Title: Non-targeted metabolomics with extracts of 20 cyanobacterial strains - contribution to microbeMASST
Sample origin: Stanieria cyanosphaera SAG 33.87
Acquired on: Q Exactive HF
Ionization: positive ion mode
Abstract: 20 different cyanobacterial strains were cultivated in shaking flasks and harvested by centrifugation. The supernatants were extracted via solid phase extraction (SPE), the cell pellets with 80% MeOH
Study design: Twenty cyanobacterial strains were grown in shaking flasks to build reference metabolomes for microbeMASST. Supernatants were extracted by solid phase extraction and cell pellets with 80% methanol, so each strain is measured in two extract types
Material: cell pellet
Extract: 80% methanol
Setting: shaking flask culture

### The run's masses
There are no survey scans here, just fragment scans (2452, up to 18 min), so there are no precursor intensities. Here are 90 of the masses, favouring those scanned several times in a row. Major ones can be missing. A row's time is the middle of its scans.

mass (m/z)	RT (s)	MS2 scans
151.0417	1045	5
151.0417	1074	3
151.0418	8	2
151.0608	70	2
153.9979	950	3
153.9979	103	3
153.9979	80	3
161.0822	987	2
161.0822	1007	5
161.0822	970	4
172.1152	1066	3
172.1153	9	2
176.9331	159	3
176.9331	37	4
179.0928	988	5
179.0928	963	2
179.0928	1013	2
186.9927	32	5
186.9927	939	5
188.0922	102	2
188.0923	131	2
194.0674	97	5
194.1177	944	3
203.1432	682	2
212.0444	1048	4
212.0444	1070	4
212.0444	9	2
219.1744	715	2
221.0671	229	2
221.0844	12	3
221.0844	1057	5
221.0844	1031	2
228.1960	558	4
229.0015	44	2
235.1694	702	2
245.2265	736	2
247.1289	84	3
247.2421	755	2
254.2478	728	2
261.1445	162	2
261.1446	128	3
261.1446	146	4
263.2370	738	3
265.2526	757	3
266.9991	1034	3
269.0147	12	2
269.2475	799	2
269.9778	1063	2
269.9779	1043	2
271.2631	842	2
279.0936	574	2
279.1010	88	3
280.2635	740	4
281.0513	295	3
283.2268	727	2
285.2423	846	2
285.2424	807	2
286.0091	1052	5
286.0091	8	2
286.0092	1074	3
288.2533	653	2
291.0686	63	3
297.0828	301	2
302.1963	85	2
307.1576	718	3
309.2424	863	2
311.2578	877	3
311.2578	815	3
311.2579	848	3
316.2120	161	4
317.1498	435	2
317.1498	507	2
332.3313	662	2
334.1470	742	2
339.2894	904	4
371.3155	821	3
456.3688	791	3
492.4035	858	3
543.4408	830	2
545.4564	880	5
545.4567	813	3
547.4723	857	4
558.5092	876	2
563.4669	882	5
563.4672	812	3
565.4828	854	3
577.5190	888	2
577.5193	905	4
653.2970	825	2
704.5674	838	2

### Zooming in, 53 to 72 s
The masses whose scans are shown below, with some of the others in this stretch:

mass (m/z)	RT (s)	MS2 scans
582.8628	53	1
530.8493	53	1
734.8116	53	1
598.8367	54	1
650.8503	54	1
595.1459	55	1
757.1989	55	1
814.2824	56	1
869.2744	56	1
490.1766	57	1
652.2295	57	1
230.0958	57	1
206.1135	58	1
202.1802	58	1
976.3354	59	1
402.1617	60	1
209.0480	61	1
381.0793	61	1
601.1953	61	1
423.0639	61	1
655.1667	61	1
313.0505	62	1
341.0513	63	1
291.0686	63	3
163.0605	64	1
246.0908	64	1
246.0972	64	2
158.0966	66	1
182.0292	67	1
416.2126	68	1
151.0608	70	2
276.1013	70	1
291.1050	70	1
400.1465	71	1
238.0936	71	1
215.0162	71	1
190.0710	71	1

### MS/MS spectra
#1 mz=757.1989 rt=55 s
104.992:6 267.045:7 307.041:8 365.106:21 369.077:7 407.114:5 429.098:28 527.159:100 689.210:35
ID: Tentative formulas, best first: C27H42N4O17PS+ 0.09.

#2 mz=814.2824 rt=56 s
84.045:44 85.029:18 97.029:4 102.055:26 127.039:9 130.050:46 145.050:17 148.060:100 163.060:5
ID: Low-mass fragments fit 130.050 C5H8NO3+, 127.039 C6H7O3+, 102.055 C4H8NO2+, 85.029 C4H5O2+, 84.045 C4H6NO+. Often a marker: 84.045 (glutamate or glutamine fragment); isomers are possible.

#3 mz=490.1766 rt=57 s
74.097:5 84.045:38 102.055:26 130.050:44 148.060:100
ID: Reads as magnesium adduct ion (MgC17H30N4O11+).

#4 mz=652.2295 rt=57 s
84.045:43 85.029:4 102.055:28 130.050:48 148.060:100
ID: Low-mass fragments fit 130.050 C5H8NO3+, 102.055 C4H8NO2+, 84.045 C4H6NO+. Often a marker: 84.045 (glutamate or glutamine fragment); isomers are possible.

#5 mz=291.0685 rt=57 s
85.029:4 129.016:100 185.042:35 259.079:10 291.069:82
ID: Likely formula C9H16O9 ([M+Na]+, ion C9H16NaO9+).
Structure candidates for C9H16O9 [M+Na]+, most likely first:
  2-(beta-mannosyl)-glyceric acid, O=C(O)C(CO)OC1OC(CO)C(O)C(O)C1O (0.16)
  beta-mannosylglycerate, O=C(OC1OC(CO)C(O)C(O)C1O)C(O)CO (0.04)
  something else (0.80)
Peak formulas, by exact mass:
  291.069: C9H16NaO9+ (precursor)
  185.042: C6H10NaO5+
  129.016: C3H6NaO4+

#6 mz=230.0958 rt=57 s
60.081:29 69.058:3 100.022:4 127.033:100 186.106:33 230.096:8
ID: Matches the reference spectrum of Ergothioneine. Formula C9H15N3O2S, ion [M+H]+, structure [nH]1c(CC(C(=O)[O-])[N+](C)(C)C)c[nH]c1=S. Isomers are not excluded.
Peak formulas, by exact mass:
  230.096: C9H16N3O2S+ (precursor)
  186.106: C8H16N3S+
  127.033: C5H7N2S+
  100.022: C4H6NS+
  60.081: C3H10N+ protonated trimethylamine

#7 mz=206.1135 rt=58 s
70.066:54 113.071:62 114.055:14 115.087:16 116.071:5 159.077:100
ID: Likely formula C7H15N3O4 ([M+H]+, ion C7H16N3O4+).
Peak formulas, by exact mass:
  159.077: C6H11N2O3+
  116.071: C5H10NO2+
  115.087: C5H11N2O+
  114.055: C5H8NO2+
  113.071: C5H9N2O+
  70.066: C4H8N+

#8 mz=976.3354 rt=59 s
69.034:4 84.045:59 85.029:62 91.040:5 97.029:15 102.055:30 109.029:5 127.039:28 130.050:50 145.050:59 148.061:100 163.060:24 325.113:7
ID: Low-mass fragments fit 145.050 C6H9O4+, 130.050 C5H8NO3+, 127.039 C6H7O3+, 102.055 C4H8NO2+, 97.029 C5H5O2+, 85.029 C4H5O2+, 84.045 C4H6NO+. Often a marker: 84.045 (glutamate or glutamine fragment); isomers are possible.

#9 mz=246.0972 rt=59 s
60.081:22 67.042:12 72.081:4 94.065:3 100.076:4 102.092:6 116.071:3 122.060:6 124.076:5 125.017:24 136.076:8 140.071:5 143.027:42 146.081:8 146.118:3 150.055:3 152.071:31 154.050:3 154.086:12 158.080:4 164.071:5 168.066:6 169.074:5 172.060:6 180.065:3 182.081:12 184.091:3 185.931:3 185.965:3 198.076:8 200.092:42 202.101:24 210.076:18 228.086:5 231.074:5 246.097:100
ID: Likely formula C10H15NO6 ([M+H]+, ion C10H16NO6+). Likely class: Carboxylic acids and derivatives.
Structure candidates for C10H15NO6 [M+H]+, most likely first:
  Mycosporine glycine, COC1=C(NCC(=O)O)CC(O)(CO)CC1=O (0.53)
  something else (0.47)
Peak formulas, by exact mass:
  246.097: C10H16NO6+ (precursor)
  231.074: C9H13NO6+•
  210.076: C10H12NO4+
  200.092: C9H14NO4+
  198.076: C9H12NO4+
  182.081: C9H12NO3+
  180.065: C9H10NO3+
  172.060: C7H10NO4+
  169.074: C8H11NO3+•
  168.066: C8H10NO3+
  164.071: C9H10NO2+
  154.086: C8H12NO2+
  154.050: C7H8NO3+
  152.071: C8H10NO2+
  150.055: C8H8NO2+
  146.118: C7H16NO2+
  146.081: C6H12NO3+
  140.071: C7H10NO2+
  136.076: C8H10NO+
  124.076: C7H10NO+
  122.060: C7H8NO+
  116.071: C5H10NO2+
  102.092: C5H12NO+
  100.076: C5H10NO+
  94.065: C6H8N+
  72.081: C4H10N+
  60.081: C3H10N+

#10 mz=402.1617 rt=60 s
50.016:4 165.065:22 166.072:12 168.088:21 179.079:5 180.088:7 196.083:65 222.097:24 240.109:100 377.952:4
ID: Likely formula C15H23N5O8 ([M+H]+, ion C15H24N5O8+). Likely class: Pteridines and derivatives.
Structure candidates for C15H23N5O8 [M+H]+, most likely first:
  CC(OC1OC(CO)C(O)C(O)C1O)C(O)C1=Nc2c(nc(N)[nH]c2=O)NC1 (in silico) (0.17)
  something else (0.83)
Peak formulas, by exact mass:
  240.109: C8H18NO7+
  222.097: C8H16NO6+
  179.079: C4H11N4O4+
  165.065: C6H7N5O+•

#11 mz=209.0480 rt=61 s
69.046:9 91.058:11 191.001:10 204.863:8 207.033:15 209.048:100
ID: Likely siloxane background ion. This scan alone may not settle the call.

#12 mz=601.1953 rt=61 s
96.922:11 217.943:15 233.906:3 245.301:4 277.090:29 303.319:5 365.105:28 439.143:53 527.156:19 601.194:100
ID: Best ion formula, uncertain: C21H38NaO18+.
Structure candidates for C21H38O18 [M+Na]+, most likely first:
  OCC(O)COC1OC(CO)C(O)C(OC2OC(CO)C(OC3OC(CO)C(O)C(O)C3O)C(O)C2O)C1O (0.06)
  OCC(O)COC1OC(CO)C(O)C(O)C1OC1OC(CO)C(O)C(O)C1OC1OC(CO)C(O)C(O)C1O (0.05)
  OCC(O)COC1OC(CO)C(O)C(OC2OC(CO)C(O)C(OC3OC(CO)C(O)C(O)C3O)C2O)C1O (0.05)
  OCC(O)COC1OC(CO)C(OC2OC(COC3OC(CO)C(O)C(O)C3O)C(O)C(O)C2O)C(O)C1O (in silico) (0.03)
  something else (0.81)
Peak formulas, by exact mass:
  601.194: C21H38NaO18+ (precursor)
  439.143: C15H28NaO13+
  277.090: C9H18NaO8+

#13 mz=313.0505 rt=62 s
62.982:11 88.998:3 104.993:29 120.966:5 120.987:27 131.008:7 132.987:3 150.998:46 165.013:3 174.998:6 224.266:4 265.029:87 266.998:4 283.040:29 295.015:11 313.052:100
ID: Comes out with scan 5, and the two masses fit one molecule, C9H16O9, as [M+Na]+ there and [M+2Na-H]+ here. From this scan alone: Precursor loses CH2O to 283.040, C6H10O5 to 150.998.

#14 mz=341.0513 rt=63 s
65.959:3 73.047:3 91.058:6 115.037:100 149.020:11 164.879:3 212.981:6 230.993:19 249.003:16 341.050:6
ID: Likely formula C9H18O10S ([M+Na]+, ion C9H18NaO10S+). Likely class: Glycerolipids. Another ion of the same compound would help confirm this.
Peak formulas, by exact mass:
  341.050: C9H18NaO10S+ (precursor)
  115.037: C3H8NaO3+
  91.058: C4H11S+

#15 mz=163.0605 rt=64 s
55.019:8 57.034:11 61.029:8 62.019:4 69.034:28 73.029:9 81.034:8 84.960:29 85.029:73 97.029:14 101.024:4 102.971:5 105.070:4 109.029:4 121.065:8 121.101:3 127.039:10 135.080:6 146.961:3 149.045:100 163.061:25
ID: Best ion formula, uncertain: C6H11O5+.
Peak formulas, by exact mass:
  163.061: C6H11O5+ (precursor)
  149.045: C5H9O5+
  127.039: C6H7O3+
  109.029: C6H5O2+
  101.024: C4H5O3+
  97.029: C5H5O2+
  85.029: C4H5O2+
  81.034: C5H5O+
  73.029: C3H5O2+
  69.034: C4H5O+
  61.029: C2H5O2+
  57.034: C3H5O+
  55.019: C3H3O+

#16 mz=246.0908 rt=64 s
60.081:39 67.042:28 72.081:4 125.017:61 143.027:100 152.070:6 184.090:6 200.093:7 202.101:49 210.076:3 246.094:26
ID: Likely formula C9H16N3O3S ([M]+, ion C9H16N3O3S+).
Structure candidates, most likely first:
  C[N+](C)(C)C(C(=O)[O-])C(O)c1c[nH]c(=S)[nH]1 as [M+H]+ (0.27)
  C[N+](C)(C)C(Cc1cnc(SO)[nH]1)C(=O)O as [M]+ (0.21)
  something else (0.52)
Peak formulas, by exact mass:
  246.094: C9H16N3O3S+ (precursor)
  202.101: C8H16N3OS+
  184.090: C8H14N3S+
  152.070: C8H10NO2+
  143.027: C5H7N2OS+
  125.017: C5H5N2S+
  72.081: C4H10N+
  60.081: C3H10N+

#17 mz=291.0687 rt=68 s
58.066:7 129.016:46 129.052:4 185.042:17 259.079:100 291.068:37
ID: Likely formula C9H16O9 ([M+Na]+, ion C9H16NaO9+).

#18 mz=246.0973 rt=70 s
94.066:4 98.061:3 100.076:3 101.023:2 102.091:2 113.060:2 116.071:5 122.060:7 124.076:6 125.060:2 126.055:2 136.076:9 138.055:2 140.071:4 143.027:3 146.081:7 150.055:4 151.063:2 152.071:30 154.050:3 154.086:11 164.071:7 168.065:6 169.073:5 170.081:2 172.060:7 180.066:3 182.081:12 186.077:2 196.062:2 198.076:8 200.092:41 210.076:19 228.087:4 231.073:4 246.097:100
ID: [M+H]+ of C10H15NO6; best candidate, uncertain: Mycosporine glycine, COC1=C(NCC(=O)O)CC(O)(CO)CC1=O. Likely class: Carboxylic acids and derivatives.
Structure candidates for C10H15NO6 [M+H]+, most likely first:
  Mycosporine glycine, COC1=C(NCC(=O)O)CC(O)(CO)CC1=O (0.53)
  something else (0.47)
Peak formulas, by exact mass:
  246.097: C10H16NO6+ (precursor)
  228.087: C10H14NO5+
  210.076: C10H12NO4+
  200.092: C9H14NO4+
  198.076: C9H12NO4+
  196.062: C9H10NO4+
  186.077: C8H12NO4+
  182.081: C9H12NO3+
  180.066: C9H10NO3+
  172.060: C7H10NO4+
  170.081: C8H12NO3+
  169.073: C8H11NO3+•
  168.065: C8H10NO3+
  164.071: C9H10NO2+
  154.086: C8H12NO2+
  154.050: C7H8NO3+
  152.071: C8H10NO2+
  150.055: C8H8NO2+
  146.081: C6H12NO3+
  140.071: C7H10NO2+
  138.055: C7H8NO2+
  136.076: C8H10NO+
  126.055: C6H8NO2+
  125.060: C7H9O2+
  124.076: C7H10NO+
  122.060: C7H8NO+
  116.071: C5H10NO2+
  113.060: C6H9O2+
  102.091: C5H12NO+
  101.023: C4H5O3+
  100.076: C5H10NO+
  98.061: C5H8NO+
  94.066: C6H8N+

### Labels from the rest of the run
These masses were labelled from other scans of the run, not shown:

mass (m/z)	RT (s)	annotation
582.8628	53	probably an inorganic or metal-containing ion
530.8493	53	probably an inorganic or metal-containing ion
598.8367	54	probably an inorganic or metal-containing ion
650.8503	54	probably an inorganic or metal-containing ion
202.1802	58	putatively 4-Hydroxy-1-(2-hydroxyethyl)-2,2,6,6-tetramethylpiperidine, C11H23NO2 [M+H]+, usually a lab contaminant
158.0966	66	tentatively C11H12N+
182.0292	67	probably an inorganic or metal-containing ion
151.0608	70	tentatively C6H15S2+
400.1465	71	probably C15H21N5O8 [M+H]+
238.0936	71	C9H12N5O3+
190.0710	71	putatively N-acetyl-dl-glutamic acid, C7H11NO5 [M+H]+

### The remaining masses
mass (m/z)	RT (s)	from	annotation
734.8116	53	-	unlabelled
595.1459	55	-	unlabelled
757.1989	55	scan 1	unlabelled
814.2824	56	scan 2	unlabelled
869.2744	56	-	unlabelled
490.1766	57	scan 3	probably a magnesium adduct ion
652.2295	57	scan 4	unlabelled
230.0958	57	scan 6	putatively Ergothioneine, C9H15N3O2S [M+H]+
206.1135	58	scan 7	probably C7H15N3O4 [M+H]+
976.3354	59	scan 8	unlabelled
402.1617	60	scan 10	probably C15H23N5O8 [M+H]+
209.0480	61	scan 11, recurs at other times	probably a siloxane background ion (perhaps background, or a peak's tail)
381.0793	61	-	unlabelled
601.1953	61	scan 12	tentatively C21H38NaO18+
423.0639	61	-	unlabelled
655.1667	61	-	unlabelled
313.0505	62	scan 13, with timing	probably [M+2Na-H]+ of the molecule that gives 291.0686 (C9H16O9)
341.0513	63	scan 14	probably C9H18O10S [M+Na]+
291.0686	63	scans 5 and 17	probably C9H16O9 [M+Na]+
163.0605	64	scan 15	tentatively C6H11O5+
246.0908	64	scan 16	probably C9H16N3O3S [M]+
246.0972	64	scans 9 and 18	tentatively Mycosporine glycine, C10H15NO6 [M+H]+
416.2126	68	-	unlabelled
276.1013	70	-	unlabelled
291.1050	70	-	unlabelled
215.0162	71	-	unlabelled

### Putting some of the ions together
- At 63 s, 2 masses probably come from one molecule, C9H16O9: 291.0686 [M+Na]+ and 313.0505 [M+2Na-H]+.